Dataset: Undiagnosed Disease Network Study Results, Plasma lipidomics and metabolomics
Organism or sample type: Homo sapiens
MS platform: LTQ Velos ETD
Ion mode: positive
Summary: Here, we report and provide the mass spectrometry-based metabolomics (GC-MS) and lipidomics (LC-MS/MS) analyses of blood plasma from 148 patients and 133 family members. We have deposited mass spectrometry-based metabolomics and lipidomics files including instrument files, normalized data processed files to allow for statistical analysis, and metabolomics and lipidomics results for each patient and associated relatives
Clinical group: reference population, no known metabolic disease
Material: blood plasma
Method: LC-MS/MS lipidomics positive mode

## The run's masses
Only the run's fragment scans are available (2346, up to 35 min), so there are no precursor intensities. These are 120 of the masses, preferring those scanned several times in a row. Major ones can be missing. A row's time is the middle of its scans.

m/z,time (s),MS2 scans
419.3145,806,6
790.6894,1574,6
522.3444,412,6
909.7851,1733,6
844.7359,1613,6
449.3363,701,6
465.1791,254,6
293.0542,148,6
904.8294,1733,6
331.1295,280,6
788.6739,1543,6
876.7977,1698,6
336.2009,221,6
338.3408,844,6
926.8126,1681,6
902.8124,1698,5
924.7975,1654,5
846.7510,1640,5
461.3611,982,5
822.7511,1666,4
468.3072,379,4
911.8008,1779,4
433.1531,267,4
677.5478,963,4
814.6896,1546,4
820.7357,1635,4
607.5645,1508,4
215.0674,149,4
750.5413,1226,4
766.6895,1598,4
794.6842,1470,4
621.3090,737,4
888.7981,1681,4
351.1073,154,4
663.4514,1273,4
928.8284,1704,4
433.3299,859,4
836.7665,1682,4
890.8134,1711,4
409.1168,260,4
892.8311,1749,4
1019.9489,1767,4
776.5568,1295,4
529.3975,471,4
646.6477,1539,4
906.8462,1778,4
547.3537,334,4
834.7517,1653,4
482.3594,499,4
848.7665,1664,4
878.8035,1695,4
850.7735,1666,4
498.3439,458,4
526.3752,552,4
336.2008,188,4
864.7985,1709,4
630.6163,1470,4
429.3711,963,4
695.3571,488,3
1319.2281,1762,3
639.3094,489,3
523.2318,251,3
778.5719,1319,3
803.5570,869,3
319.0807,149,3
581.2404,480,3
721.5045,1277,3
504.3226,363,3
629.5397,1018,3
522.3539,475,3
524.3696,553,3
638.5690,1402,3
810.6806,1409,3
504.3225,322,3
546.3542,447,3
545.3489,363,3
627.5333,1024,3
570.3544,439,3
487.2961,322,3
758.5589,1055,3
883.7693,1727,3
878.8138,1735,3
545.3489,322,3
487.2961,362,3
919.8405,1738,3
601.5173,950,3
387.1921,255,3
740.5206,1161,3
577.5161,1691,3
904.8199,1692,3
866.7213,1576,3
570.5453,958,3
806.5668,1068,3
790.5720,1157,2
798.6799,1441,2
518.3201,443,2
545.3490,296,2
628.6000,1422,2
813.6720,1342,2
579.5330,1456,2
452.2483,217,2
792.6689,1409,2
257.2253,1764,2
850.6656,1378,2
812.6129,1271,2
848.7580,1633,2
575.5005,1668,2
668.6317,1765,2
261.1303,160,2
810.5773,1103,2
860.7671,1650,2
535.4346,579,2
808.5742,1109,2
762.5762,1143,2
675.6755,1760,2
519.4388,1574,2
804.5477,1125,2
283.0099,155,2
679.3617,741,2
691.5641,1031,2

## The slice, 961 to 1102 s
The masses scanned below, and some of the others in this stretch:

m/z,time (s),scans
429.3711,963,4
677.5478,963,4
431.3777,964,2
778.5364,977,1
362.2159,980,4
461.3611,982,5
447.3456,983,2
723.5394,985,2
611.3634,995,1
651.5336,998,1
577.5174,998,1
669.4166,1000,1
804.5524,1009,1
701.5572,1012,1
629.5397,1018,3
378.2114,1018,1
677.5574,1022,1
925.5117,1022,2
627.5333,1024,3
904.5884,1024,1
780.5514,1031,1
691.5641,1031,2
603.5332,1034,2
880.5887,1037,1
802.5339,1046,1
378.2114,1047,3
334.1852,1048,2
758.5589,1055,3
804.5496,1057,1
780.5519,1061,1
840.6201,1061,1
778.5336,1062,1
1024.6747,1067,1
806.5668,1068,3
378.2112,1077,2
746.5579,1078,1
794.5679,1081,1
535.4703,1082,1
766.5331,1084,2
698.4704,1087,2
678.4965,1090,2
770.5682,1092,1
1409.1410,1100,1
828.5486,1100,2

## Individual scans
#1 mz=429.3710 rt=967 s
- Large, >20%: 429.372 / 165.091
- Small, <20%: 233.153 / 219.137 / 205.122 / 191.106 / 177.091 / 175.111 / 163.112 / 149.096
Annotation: Composition C29H49O2+; not identified further. (p = 0.95). Likely class: Prenol lipids.
Fragment ions: 429.372: C29H49O2+ precursor | 233.153: C15H21O2+ | 219.137: C14H19O2+ | 205.122: C13H17O2+ | 191.106: C12H15O2+ | 177.091: C11H13O2+ | 175.111: C12H15O+ | 165.091: C10H13O2+ | 163.112: C11H15O+ | 149.096: C10H13O+

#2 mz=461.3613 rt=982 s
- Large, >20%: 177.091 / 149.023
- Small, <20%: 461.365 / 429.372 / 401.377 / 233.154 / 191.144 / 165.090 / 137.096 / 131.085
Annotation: Tentative composition C29H49O4+. (p = 0.87). Likely class: Benzene and substituted derivatives.
Fragment ions: 461.365: C29H49O4+ precursor | 233.154: C15H21O2+ | 177.091: C11H13O2+ | 165.090: C10H13O2+ | 149.023: C8H5O3+ | 137.096: C9H13O+
Chance of each structure for C29H48O4 [M+H]+: 2-henicosoxycarbonylbenzoic acid, CCCCCCCCCCCCCCCCCCCCCOC(=O)c1ccccc1C(=O)O 0.25 | 1-O-decyl 2-O-undecyl benzene-1,2-dicarboxylate, CCCCCCCCCCCOC(=O)c1ccccc1C(=O)OCCCCCCCCCC 0.11 | 2-O-heptan-2-yl 1-O-tetradecyl benzene-1,2-dicarboxylate, CCCCCCCCCCCCCCOC(=O)c1ccccc1C(=O)OC(C)CCCCC 0.04 | 1-O-octyl 2-O-tridecyl benzene-1,2-dicarboxylate, CCCCCCCCCCCCCOC(=O)c1ccccc1C(=O)OCCCCCCCC 0.04 | something else 0.56

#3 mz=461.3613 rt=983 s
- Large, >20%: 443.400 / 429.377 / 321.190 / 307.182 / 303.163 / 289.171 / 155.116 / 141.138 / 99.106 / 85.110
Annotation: Tentative composition C29H49O4+. This scan alone may not settle the call. Some main peaks are unassigned, so the spectrum may be mixed.

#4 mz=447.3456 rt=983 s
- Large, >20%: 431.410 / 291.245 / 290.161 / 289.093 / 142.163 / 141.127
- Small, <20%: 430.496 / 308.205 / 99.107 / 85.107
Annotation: Tentative composition C28H47O4+. Some main peaks are unassigned, so the spectrum may be mixed.

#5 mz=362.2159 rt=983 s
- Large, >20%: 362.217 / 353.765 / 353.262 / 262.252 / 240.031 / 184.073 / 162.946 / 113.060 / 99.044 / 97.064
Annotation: Composition C17H32NO7+; not identified further. This scan alone may not settle the call.

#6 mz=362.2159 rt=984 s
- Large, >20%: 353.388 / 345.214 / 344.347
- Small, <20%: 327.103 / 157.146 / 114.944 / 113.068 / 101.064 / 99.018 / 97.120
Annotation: Composition C17H32NO7+; not identified further. This scan alone may not settle the call.

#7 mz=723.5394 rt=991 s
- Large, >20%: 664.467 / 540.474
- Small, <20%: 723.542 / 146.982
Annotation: A weak lead: SM 34:2;O2, C39H77N2O6P, [M+Na]+. (p = 0.55).
Fragment ions: 723.542: C39H77N2NaO6P+ precursor | 664.467: C36H68NNaO6P+ | 146.982: C2H5NaO4P+

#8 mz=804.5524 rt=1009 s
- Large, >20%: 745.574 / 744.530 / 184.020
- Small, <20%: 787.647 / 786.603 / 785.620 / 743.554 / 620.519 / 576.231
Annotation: Tentative composition C46H79NO8P+. This scan alone may not settle the call.

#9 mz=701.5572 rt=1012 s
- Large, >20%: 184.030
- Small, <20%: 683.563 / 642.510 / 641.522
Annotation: Probably SM 34:2;O2, C39H77N2O6P, as [M+H]+. This scan alone may not settle the call. (p = 0.82)

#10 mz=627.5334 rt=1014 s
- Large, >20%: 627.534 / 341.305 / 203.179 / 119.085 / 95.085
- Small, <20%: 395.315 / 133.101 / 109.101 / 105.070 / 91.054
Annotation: Tentative composition C41H71O4+.
Fragment ions: 627.534: C41H71O4+ precursor | 395.315: C24H43O4+ | 341.305: C21H41O3+ | 203.179: C15H23+ | 133.101: C10H13+ | 119.085: C9H11+ | 109.101: C8H13+ | 105.070: C8H9+ | 95.085: C7H11+ | 91.054: C7H7+

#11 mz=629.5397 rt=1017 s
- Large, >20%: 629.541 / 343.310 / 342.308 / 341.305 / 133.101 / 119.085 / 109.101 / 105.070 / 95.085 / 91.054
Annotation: Tentative composition C41H71O4+. (p = 0.82) Likely class: Glycerolipids. What was isolated is the M+2 isotope of that ion.

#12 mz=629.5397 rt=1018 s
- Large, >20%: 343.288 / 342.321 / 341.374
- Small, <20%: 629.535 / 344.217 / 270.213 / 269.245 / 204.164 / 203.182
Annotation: Tentative composition C41H71O4+. What was isolated is the M+2 isotope of that ion.

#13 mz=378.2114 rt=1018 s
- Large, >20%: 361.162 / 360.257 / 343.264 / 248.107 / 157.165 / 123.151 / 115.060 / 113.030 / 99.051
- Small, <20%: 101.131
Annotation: Unassigned.

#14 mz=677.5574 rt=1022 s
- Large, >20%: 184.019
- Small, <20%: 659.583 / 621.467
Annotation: Tentative formulas, best first: C37H78N2O6P+, score 0.13.

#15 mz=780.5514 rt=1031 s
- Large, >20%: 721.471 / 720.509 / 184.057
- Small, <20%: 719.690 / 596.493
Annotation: Tentative composition C44H79NO8P+.

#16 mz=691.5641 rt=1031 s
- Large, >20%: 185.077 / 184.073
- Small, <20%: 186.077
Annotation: Likely inorganic or metal-containing ion. This scan alone may not settle the call. (p = 0.67)

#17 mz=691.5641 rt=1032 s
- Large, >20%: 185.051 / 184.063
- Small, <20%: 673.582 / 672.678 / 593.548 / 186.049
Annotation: Likely inorganic or metal-containing ion. This scan alone may not settle the call. (p = 0.70)

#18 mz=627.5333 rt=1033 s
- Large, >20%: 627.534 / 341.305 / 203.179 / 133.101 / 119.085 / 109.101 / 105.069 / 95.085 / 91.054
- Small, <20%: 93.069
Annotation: Tentative composition C41H71O4+.
Fragment ions: 627.534: C41H71O4+ precursor | 341.305: C21H41O3+ | 203.179: C15H23+ | 133.101: C10H13+ | 119.085: C9H11+ | 109.101: C8H13+ | 105.069: C8H9+ | 95.085: C7H11+ | 93.069: C7H9+ | 91.054: C7H7+

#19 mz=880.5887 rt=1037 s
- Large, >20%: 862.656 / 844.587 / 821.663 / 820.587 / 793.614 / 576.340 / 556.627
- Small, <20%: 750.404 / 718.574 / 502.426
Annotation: Tentative composition C45H87NO13P+.

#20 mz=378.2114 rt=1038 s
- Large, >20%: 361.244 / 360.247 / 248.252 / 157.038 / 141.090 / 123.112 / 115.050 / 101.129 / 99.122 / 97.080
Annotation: Small ions: 141.090 C8H13O2+, 115.050 C4H7N2O2+.

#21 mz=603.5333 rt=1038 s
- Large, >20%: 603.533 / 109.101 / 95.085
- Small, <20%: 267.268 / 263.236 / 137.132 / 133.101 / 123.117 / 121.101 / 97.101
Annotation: Likely formula C39H72O5 ([M+H-H2O]+, ion C39H71O4+). (p = 0.92). Likely class: Glycerolipids.
Fragment ions: 603.533: C39H71O4+ precursor | 267.268: C18H35O+ | 263.236: C18H31O+ | 137.132: C10H17+ | 133.101: C10H13+ | 123.117: C9H15+ | 121.101: C9H13+ | 109.101: C8H13+ | 97.101: C7H13+ | 95.085: C7H11+

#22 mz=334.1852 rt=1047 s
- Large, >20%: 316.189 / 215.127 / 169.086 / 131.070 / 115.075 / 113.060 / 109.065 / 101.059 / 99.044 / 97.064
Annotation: Tentative composition C15H28NO7+. The call may need more than this one scan. (p = 0.81).
Fragment ions: 215.127: C11H19O4+ | 169.086: C9H13O3+ | 131.070: C6H11O3+ | 115.075: C6H11O2+ | 113.060: C6H9O2+ | 109.065: C7H9O+ | 101.059: C5H9O2+ | 99.044: C5H7O2+ | 97.064: C6H9O+

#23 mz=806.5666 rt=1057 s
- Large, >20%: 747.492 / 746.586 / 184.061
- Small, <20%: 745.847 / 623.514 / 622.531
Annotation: Tentative composition C46H81NO8P+. This scan alone may not settle the call.

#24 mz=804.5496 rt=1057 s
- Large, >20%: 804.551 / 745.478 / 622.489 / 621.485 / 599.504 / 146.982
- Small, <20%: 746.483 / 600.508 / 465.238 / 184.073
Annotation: Likely formula C44H80NO8P ([M+Na]+, ion C44H80NNaO8P+). (p = 0.82). Likely class: Glycerophospholipids.
Fragment ions: 804.551: C44H80NNaO8P+ precursor | 745.478: C41H71NaO8P+ | 146.982: C2H5NaO4P+

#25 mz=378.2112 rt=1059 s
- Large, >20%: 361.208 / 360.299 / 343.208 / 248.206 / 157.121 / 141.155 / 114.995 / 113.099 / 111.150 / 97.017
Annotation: Tentative composition C17H32NO8+. This scan alone may not settle the call.

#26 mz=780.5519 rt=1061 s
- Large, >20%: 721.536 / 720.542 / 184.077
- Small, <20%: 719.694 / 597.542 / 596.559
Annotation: Likely formula C44H78NO8P ([M+H]+, ion C44H79NO8P+).

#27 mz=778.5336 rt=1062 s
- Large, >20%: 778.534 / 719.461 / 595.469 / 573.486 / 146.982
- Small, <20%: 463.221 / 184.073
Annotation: Tentative composition C42H78NNaO8P+. (p = 0.51). Likely class: Glycerophospholipids.
Fragment ions: 778.534: C42H78NNaO8P+ precursor | 719.461: C39H69NaO8P+ | 146.982: C2H5NaO4P+

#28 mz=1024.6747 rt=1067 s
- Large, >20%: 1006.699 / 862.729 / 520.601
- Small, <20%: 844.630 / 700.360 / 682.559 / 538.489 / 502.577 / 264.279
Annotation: Tentative composition C52H98NO18+. Some main peaks are unassigned, so the spectrum may be mixed.

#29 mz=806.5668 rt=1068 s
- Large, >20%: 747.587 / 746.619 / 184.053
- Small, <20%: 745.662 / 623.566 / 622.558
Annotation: Composition C46H81NO8P+; not identified further. This scan alone may not settle the call. Some main peaks are unassigned, so the spectrum may be mixed.

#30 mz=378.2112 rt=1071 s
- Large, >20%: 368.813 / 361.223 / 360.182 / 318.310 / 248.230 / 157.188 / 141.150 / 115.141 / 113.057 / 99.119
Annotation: Tentative composition C17H32NO8+. This scan alone may not settle the call.

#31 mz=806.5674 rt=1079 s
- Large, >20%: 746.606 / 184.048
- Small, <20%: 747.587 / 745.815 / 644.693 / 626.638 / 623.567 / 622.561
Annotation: Tentative composition C46H81NO8P+. This scan alone may not settle the call. Some main peaks are unassigned, so the spectrum may be mixed.

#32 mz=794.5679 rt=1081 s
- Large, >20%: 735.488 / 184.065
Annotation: Tentative composition C45H81NO8P+. This scan alone may not settle the call. (p = 0.73)

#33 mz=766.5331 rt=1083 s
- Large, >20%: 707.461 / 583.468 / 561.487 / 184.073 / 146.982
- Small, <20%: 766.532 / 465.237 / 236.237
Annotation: Likely formula C41H78NO8P ([M+Na]+, ion C41H78NNaO8P+). (p = 0.98). Likely class: Glycerophospholipids.
Fragment ions: 766.532: C41H78NNaO8P+ precursor | 707.461: C38H69NaO8P+ | 561.487: C36H65O4+ | 465.237: C23H39NaO6P+ | 146.982: C2H5NaO4P+

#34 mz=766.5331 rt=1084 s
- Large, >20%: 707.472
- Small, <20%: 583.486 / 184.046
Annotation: Composition C41H78NNaO8P+; not identified further. This scan alone may not settle the call. Some main peaks are unassigned, so the spectrum may be mixed.

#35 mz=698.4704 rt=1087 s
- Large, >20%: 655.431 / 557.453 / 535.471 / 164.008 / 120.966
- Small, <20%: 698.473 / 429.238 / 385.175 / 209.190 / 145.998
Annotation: Likely formula C36H70NO8P ([M+Na]+, ion C36H70NNaO8P+). (p = 0.99). Likely class: Glycerophospholipids.
Fragment ions: 698.473: C36H70NNaO8P+ precursor | 655.431: C34H65NaO8P+ | 557.453: C34H62NaO4+ | 535.471: C34H63O4+ | 385.175: C17H31NaO6P+ | 164.008: C2H8NNaO4P+ | 145.998: C2H6NNaO3P+

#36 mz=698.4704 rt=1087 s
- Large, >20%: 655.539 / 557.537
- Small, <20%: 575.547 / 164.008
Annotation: Composition C36H70NNaO8P+; not identified further. This scan alone may not settle the call. Some main peaks are unassigned, so the spectrum may be mixed.

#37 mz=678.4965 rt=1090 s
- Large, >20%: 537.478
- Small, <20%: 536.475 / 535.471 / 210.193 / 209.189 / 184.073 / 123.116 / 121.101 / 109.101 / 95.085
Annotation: Losses from the precursor: C2H8NO4P to 537.478. Small ions: 109.101 C8H13+.

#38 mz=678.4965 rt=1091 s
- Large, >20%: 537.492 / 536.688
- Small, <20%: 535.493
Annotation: Likely inorganic or metal-containing ion. This scan alone may not settle the call. (p = 0.78)

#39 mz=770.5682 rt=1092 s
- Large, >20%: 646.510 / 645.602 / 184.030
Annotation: Tentative composition C43H81NO8P+.

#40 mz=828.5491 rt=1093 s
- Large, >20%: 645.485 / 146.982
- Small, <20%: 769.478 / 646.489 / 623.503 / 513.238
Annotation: Likely formula C46H80NO8P ([M+Na]+, ion C46H80NNaO8P+). (p = 0.97). Likely class: Glycerophospholipids.
Fragment ions: 769.478: C43H71NaO8P+ | 623.503: C41H67O4+ | 513.238: C27H39NaO6P+ | 146.982: C2H5NaO4P+

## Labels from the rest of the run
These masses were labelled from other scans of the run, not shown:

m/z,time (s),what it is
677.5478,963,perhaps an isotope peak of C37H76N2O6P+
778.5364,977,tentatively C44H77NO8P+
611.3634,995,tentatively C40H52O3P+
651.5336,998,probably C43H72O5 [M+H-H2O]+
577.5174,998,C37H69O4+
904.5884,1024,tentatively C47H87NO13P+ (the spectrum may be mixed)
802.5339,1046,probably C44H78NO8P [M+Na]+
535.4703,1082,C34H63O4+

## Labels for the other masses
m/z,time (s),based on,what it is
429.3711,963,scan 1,C29H49O2+
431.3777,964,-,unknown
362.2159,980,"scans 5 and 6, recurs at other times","probably C17H32NO7+ (perhaps background, or a peak's tail)"
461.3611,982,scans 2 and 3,tentatively C29H49O4+
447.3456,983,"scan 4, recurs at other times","tentatively C28H47O4+ (the spectrum may be mixed) (perhaps background, or a peak's tail)"
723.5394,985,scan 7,"tentatively SM 34:2;O2, C39H77N2O6P [M+Na]+"
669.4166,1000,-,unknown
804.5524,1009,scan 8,tentatively C46H79NO8P+
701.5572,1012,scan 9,"likely SM 34:2;O2, C39H77N2O6P [M+H]+"
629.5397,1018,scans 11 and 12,perhaps an isotope peak of C41H71O4+
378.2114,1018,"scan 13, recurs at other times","unknown (perhaps background, or a peak's tail)"
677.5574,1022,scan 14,unknown
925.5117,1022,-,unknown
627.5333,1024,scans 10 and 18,tentatively C41H71O4+
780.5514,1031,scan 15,tentatively C44H79NO8P+
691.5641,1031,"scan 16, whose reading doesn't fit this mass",unknown
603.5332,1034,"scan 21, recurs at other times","probably C39H72O5 [M+H-H2O]+ (perhaps background, or a peak's tail)"
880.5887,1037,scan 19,tentatively C45H87NO13P+
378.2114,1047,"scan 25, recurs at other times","tentatively C17H32NO8+ (perhaps background, or a peak's tail)"
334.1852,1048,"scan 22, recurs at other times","tentatively C15H28NO7+ (perhaps background, or a peak's tail)"
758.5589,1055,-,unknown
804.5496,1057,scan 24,probably C44H80NO8P [M+Na]+
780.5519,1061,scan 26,probably C44H78NO8P [M+H]+
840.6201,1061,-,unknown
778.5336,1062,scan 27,tentatively C42H78NNaO8P+
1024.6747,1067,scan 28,tentatively C52H98NO18+ (the spectrum may be mixed)
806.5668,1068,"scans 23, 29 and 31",tentatively C46H81NO8P+
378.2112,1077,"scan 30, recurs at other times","tentatively C17H32NO8+ (perhaps background, or a peak's tail)"
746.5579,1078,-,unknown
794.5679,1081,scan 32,tentatively C45H81NO8P+
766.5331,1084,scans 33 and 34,probably C41H78NO8P [M+Na]+
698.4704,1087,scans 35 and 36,probably C36H70NO8P [M+Na]+
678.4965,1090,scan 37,unknown
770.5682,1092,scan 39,tentatively C43H81NO8P+
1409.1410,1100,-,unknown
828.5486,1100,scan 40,probably C46H80NO8P [M+Na]+